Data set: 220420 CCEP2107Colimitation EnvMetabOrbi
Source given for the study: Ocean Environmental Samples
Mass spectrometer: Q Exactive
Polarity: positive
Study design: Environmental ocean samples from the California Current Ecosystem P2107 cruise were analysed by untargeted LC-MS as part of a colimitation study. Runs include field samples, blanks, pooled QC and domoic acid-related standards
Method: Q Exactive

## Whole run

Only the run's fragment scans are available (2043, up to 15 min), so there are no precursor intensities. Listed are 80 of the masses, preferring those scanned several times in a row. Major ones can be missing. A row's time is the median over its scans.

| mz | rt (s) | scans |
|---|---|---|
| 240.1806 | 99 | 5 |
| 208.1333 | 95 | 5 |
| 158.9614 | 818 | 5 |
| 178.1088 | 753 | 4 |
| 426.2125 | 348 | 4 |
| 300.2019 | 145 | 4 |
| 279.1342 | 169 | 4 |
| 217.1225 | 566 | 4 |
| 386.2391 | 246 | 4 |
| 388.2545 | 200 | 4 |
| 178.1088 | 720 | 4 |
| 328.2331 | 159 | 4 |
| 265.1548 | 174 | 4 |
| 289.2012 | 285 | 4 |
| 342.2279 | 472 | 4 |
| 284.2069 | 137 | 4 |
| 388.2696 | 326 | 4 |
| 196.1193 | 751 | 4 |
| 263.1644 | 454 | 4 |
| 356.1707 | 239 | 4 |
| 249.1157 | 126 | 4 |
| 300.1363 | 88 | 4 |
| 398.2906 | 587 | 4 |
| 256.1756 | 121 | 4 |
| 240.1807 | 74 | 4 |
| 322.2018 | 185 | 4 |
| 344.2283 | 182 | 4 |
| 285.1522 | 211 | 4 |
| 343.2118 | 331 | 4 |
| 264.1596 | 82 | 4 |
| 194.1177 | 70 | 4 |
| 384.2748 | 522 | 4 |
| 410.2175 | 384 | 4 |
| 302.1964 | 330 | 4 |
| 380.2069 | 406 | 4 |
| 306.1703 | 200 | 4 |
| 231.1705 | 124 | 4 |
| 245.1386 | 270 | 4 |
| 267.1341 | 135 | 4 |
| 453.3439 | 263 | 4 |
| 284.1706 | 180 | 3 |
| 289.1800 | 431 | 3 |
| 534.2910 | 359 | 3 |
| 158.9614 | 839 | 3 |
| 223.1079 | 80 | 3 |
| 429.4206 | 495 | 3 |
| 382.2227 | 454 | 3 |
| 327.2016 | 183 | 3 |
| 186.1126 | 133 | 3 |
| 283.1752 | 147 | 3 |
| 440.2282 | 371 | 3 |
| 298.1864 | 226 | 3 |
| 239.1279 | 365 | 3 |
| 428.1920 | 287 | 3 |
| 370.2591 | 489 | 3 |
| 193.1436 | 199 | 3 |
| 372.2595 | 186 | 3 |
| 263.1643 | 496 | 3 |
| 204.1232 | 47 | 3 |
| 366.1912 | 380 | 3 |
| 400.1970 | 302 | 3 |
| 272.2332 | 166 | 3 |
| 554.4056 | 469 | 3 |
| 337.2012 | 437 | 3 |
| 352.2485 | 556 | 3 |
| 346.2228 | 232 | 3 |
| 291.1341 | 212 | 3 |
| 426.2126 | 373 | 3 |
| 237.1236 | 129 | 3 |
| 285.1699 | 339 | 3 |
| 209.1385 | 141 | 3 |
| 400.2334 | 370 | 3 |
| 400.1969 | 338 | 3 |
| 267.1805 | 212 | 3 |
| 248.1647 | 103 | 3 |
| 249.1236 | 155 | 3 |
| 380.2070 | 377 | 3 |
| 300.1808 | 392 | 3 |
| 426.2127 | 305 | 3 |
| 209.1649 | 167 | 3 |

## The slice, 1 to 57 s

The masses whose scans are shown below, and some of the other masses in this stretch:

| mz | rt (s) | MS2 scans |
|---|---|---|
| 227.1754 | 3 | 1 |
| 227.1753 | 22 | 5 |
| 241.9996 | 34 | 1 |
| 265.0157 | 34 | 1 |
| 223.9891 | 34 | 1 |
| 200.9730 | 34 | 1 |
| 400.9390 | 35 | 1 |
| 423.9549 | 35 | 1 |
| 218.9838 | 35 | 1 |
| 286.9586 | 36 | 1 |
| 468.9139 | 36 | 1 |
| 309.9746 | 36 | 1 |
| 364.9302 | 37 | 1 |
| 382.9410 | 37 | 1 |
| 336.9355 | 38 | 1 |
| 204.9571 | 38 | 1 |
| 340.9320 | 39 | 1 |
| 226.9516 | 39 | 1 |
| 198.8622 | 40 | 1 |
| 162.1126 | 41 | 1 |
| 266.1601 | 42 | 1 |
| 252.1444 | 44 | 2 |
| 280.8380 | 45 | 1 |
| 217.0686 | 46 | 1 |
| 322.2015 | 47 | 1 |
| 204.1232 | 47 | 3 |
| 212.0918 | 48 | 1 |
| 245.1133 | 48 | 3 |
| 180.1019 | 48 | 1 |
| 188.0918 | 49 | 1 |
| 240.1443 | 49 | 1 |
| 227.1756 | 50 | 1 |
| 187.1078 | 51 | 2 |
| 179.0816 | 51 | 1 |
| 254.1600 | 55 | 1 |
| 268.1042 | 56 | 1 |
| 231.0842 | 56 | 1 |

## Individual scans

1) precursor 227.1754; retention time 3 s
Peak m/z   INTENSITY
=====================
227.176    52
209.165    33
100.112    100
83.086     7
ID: The ion is C12H23N2O2+. Estimated probability 1.00.
Peaks: 227.176: precursor; 209.165: C12H21N2O+ (H2O lost); 100.112: C6H14N+; 83.086: C6H11+

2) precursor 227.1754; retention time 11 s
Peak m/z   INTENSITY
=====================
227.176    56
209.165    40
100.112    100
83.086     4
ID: The ion is C12H23N2O2+. Estimated probability 1.00.
Peaks: 227.176: precursor; 209.165: C12H21N2O+ (H2O lost); 100.112: C6H14N+; 83.086: C6H11+

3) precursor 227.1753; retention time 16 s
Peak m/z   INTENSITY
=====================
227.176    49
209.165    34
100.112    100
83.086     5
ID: The ion is C12H23N2O2+. Estimated probability 1.00.
Peaks: 227.176: precursor; 209.165: C12H21N2O+ (H2O lost); 100.112: C6H14N+; 83.086: C6H11+

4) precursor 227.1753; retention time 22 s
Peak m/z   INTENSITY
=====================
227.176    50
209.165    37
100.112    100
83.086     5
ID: The ion is C12H23N2O2+. Estimated probability 1.00.
Peaks: 227.176: precursor; 209.165: C12H21N2O+ (H2O lost); 100.112: C6H14N+; 83.086: C6H11+

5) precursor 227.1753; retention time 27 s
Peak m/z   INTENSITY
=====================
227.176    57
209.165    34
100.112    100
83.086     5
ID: The ion is C12H23N2O2+. Estimated probability 1.00.
Peaks: 227.176: precursor; 209.165: C12H21N2O+ (H2O lost); 100.112: C6H14N+; 83.086: C6H11+

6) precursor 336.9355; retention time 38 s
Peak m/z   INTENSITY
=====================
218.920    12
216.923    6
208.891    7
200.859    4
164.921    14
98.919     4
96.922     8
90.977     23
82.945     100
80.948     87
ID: Likely inorganic or metal-containing ion. Estimated probability 0.80.

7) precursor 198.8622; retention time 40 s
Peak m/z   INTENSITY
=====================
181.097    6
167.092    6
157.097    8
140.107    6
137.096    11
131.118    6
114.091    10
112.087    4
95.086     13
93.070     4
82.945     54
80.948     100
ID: Likely inorganic or metal-containing ion. Estimated probability 0.80.

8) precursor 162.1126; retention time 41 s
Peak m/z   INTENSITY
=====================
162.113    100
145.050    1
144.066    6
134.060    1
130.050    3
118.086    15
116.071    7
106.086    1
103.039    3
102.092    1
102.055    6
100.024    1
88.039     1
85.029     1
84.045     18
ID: The ion is C7H16NO3+. Estimated probability 0.98.
Peaks: 162.113: precursor; 118.086: C5H12NO2+ (C2H4O lost); 116.071: C5H10NO2+ (C2H6O lost); 106.086: C4H12NO2+ (C3H4O lost); 103.039: C4H7O3+ (C3H9N lost); 102.092: C5H12NO+ (C2H4O2 lost); 102.055: C4H8NO2+ (C3H8O lost); 88.039: C3H6NO2+ (C4H10O lost); 85.029: C4H5O2+; 84.045: C4H6NO+

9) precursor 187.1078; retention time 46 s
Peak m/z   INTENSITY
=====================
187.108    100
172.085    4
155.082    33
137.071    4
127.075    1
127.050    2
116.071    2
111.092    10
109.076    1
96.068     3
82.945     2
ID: The ion is C8H15N2O3+. Estimated probability 0.96.
Peaks: 187.108: precursor; 155.082: C7H11N2O2+ (CH4O lost); 137.071: C7H9N2O+; 127.075: C7H11O2+ (CH4N2O lost); 127.050: C5H7N2O2+ (C3H8O lost); 116.071: C5H10NO2+ (C3H5NO lost); 111.092: C6H11N2+ (C2H4O3 lost); 109.076: C6H9N2+ (C2H6O3 lost)

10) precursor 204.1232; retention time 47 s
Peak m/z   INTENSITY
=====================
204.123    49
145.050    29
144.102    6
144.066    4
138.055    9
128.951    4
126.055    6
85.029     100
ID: Acetylcarnitine, CC(=O)OC(CC(=O)O)C[N+](C)(C)C; C9H18NO4, [M]+. No standard was run. Estimated probability 0.96.
Peaks: 204.123: precursor; 145.050: C6H9O4+ from *CC(CC(=O)O)OC(C)=O; 144.102: C7H14NO2+ (C2H4O2 lost); 144.066: C6H10NO3+ (C3H8O lost); 138.055: C7H8NO2+; 126.055: C6H8NO2+; 85.029: C4H5O2+ acylcarnitine marker
Structure candidates for C9H18NO4 [M]+, most likely first: Acetylcarnitine, CC(=O)OC(CC(=O)O)C[N+](C)(C)C, p=0.96; something else, p=0.04

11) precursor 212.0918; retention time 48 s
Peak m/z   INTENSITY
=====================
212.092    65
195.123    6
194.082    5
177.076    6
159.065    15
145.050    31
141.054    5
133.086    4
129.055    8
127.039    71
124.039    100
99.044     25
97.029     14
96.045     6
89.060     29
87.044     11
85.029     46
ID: C10H14NO4+ fits the precursor's mass; [M+H]+ of C10H13NO4. Structure not assigned.
Peaks: 212.092: precursor; 194.082: C10H12NO3+ (H2O lost); 159.065: C7H11O4+ (C3H3N lost); 145.050: C6H9O4+ (C4H5N lost); 141.054: C7H9O3+ (C3H5NO lost); 129.055: C6H9O3+ (C4H5NO lost); 127.039: C6H7O3+ (C4H7NO lost); 124.039: C6H6NO2+ (C4H8O2 lost); 99.044: C5H7O2+; 97.029: C5H5O2+; 96.045: C5H6NO+; 89.060: C4H9O2+; 87.044: C4H7O2+; 85.029: C4H5O2+

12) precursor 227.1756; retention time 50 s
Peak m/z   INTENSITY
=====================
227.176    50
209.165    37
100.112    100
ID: The ion is C12H23N2O2+. Estimated probability 1.00.
Peaks: 227.176: precursor; 209.165: C12H21N2O+ (H2O lost); 100.112: C6H14N+

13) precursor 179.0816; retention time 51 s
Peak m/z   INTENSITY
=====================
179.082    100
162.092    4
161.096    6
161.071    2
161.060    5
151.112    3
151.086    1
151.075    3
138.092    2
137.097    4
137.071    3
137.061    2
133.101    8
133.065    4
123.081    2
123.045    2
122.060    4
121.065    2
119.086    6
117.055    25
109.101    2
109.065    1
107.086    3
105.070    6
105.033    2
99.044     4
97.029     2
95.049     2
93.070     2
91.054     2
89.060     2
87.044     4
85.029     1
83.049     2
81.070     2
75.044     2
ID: Best ion formula, uncertain: C9H11N2O2+.

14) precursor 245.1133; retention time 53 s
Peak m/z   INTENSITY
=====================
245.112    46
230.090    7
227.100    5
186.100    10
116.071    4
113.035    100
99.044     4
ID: The ion is C10H17N2O5+. Estimated probability 0.96.
Peaks: 245.112: precursor; 116.071: C5H10NO2+; 113.035: C4H5N2O2+; 99.044: C5H7O2+

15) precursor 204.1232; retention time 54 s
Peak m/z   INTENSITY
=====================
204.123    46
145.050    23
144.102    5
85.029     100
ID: The ion is C9H18NO4+. Estimated probability 1.00. Class: Carboxylic acids and derivatives.
Peaks: 204.123: precursor; 145.050: C6H9O4+ (C3H9N lost); 144.102: C7H14NO2+ (C2H4O2 lost); 85.029: C4H5O2+

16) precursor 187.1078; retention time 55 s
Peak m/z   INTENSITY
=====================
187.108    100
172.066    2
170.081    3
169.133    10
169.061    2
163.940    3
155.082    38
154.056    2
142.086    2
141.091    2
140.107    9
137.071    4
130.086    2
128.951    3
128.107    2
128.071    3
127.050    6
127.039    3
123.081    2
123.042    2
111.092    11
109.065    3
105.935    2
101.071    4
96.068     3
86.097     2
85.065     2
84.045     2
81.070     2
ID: The ion is C8H15N2O3+. Estimated probability 1.00.
Peaks: 187.108: precursor; 170.081: C8H12NO3+ (NH3 lost); 155.082: C7H11N2O2+ (CH4O lost); 142.086: C7H12NO2+ (CH3NO lost); 137.071: C7H9N2O+; 130.086: C6H12NO2+ (C2H3NO lost); 128.107: C7H14NO+ (CHNO2 lost); 128.071: C6H10NO2+ (C2H5NO lost); 127.050: C5H7N2O2+ (C3H8O lost); 127.039: C6H7O3+ (C2H8N2 lost); 111.092: C6H11N2+ (C2H4O3 lost); 109.065: C7H9O+ (CH6N2O2 lost); 101.071: C4H9N2O+ (C4H6O2 lost); 86.097: C5H12N+; 85.065: C5H9O+; 84.045: C4H6NO+; 81.070: C6H9+

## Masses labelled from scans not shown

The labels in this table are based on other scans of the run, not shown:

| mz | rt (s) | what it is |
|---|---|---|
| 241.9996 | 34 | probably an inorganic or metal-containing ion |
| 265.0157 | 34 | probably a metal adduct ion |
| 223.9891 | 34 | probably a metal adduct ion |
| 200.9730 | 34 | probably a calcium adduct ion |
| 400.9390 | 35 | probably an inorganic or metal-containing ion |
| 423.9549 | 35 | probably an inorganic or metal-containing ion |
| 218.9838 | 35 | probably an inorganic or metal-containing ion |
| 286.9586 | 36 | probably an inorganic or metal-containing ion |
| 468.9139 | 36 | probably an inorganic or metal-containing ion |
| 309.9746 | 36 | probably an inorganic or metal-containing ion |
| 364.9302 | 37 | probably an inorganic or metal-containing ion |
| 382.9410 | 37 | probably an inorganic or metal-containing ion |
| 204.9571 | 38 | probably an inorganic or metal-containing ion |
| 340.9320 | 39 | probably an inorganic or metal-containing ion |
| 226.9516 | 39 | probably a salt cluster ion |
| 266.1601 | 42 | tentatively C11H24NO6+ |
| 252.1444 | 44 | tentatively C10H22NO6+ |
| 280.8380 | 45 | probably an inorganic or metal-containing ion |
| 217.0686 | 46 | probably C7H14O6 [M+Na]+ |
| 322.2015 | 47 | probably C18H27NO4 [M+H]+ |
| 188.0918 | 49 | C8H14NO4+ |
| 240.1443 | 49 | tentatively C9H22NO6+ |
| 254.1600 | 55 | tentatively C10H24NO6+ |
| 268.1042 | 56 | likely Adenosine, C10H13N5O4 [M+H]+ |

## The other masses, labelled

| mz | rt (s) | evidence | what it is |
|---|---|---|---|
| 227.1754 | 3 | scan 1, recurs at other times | C12H23N2O2+ (perhaps background, or a peak's tail) |
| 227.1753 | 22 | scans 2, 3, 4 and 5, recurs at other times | C12H23N2O2+ (perhaps background, or a peak's tail) |
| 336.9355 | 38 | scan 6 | probably an inorganic or metal-containing ion |
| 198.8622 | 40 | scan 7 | probably an inorganic or metal-containing ion |
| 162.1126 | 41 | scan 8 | C7H16NO3+ |
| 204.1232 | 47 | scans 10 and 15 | Acetylcarnitine, C9H18NO4 [M]+ |
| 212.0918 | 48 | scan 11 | probably C10H13NO4 [M+H]+ |
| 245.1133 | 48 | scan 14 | C10H17N2O5+ |
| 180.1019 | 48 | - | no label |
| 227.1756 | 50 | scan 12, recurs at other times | C12H23N2O2+ (perhaps background, or a peak's tail) |
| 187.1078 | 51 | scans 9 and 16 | C8H15N2O3+ |
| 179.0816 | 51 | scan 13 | tentatively C9H11N2O2+ |
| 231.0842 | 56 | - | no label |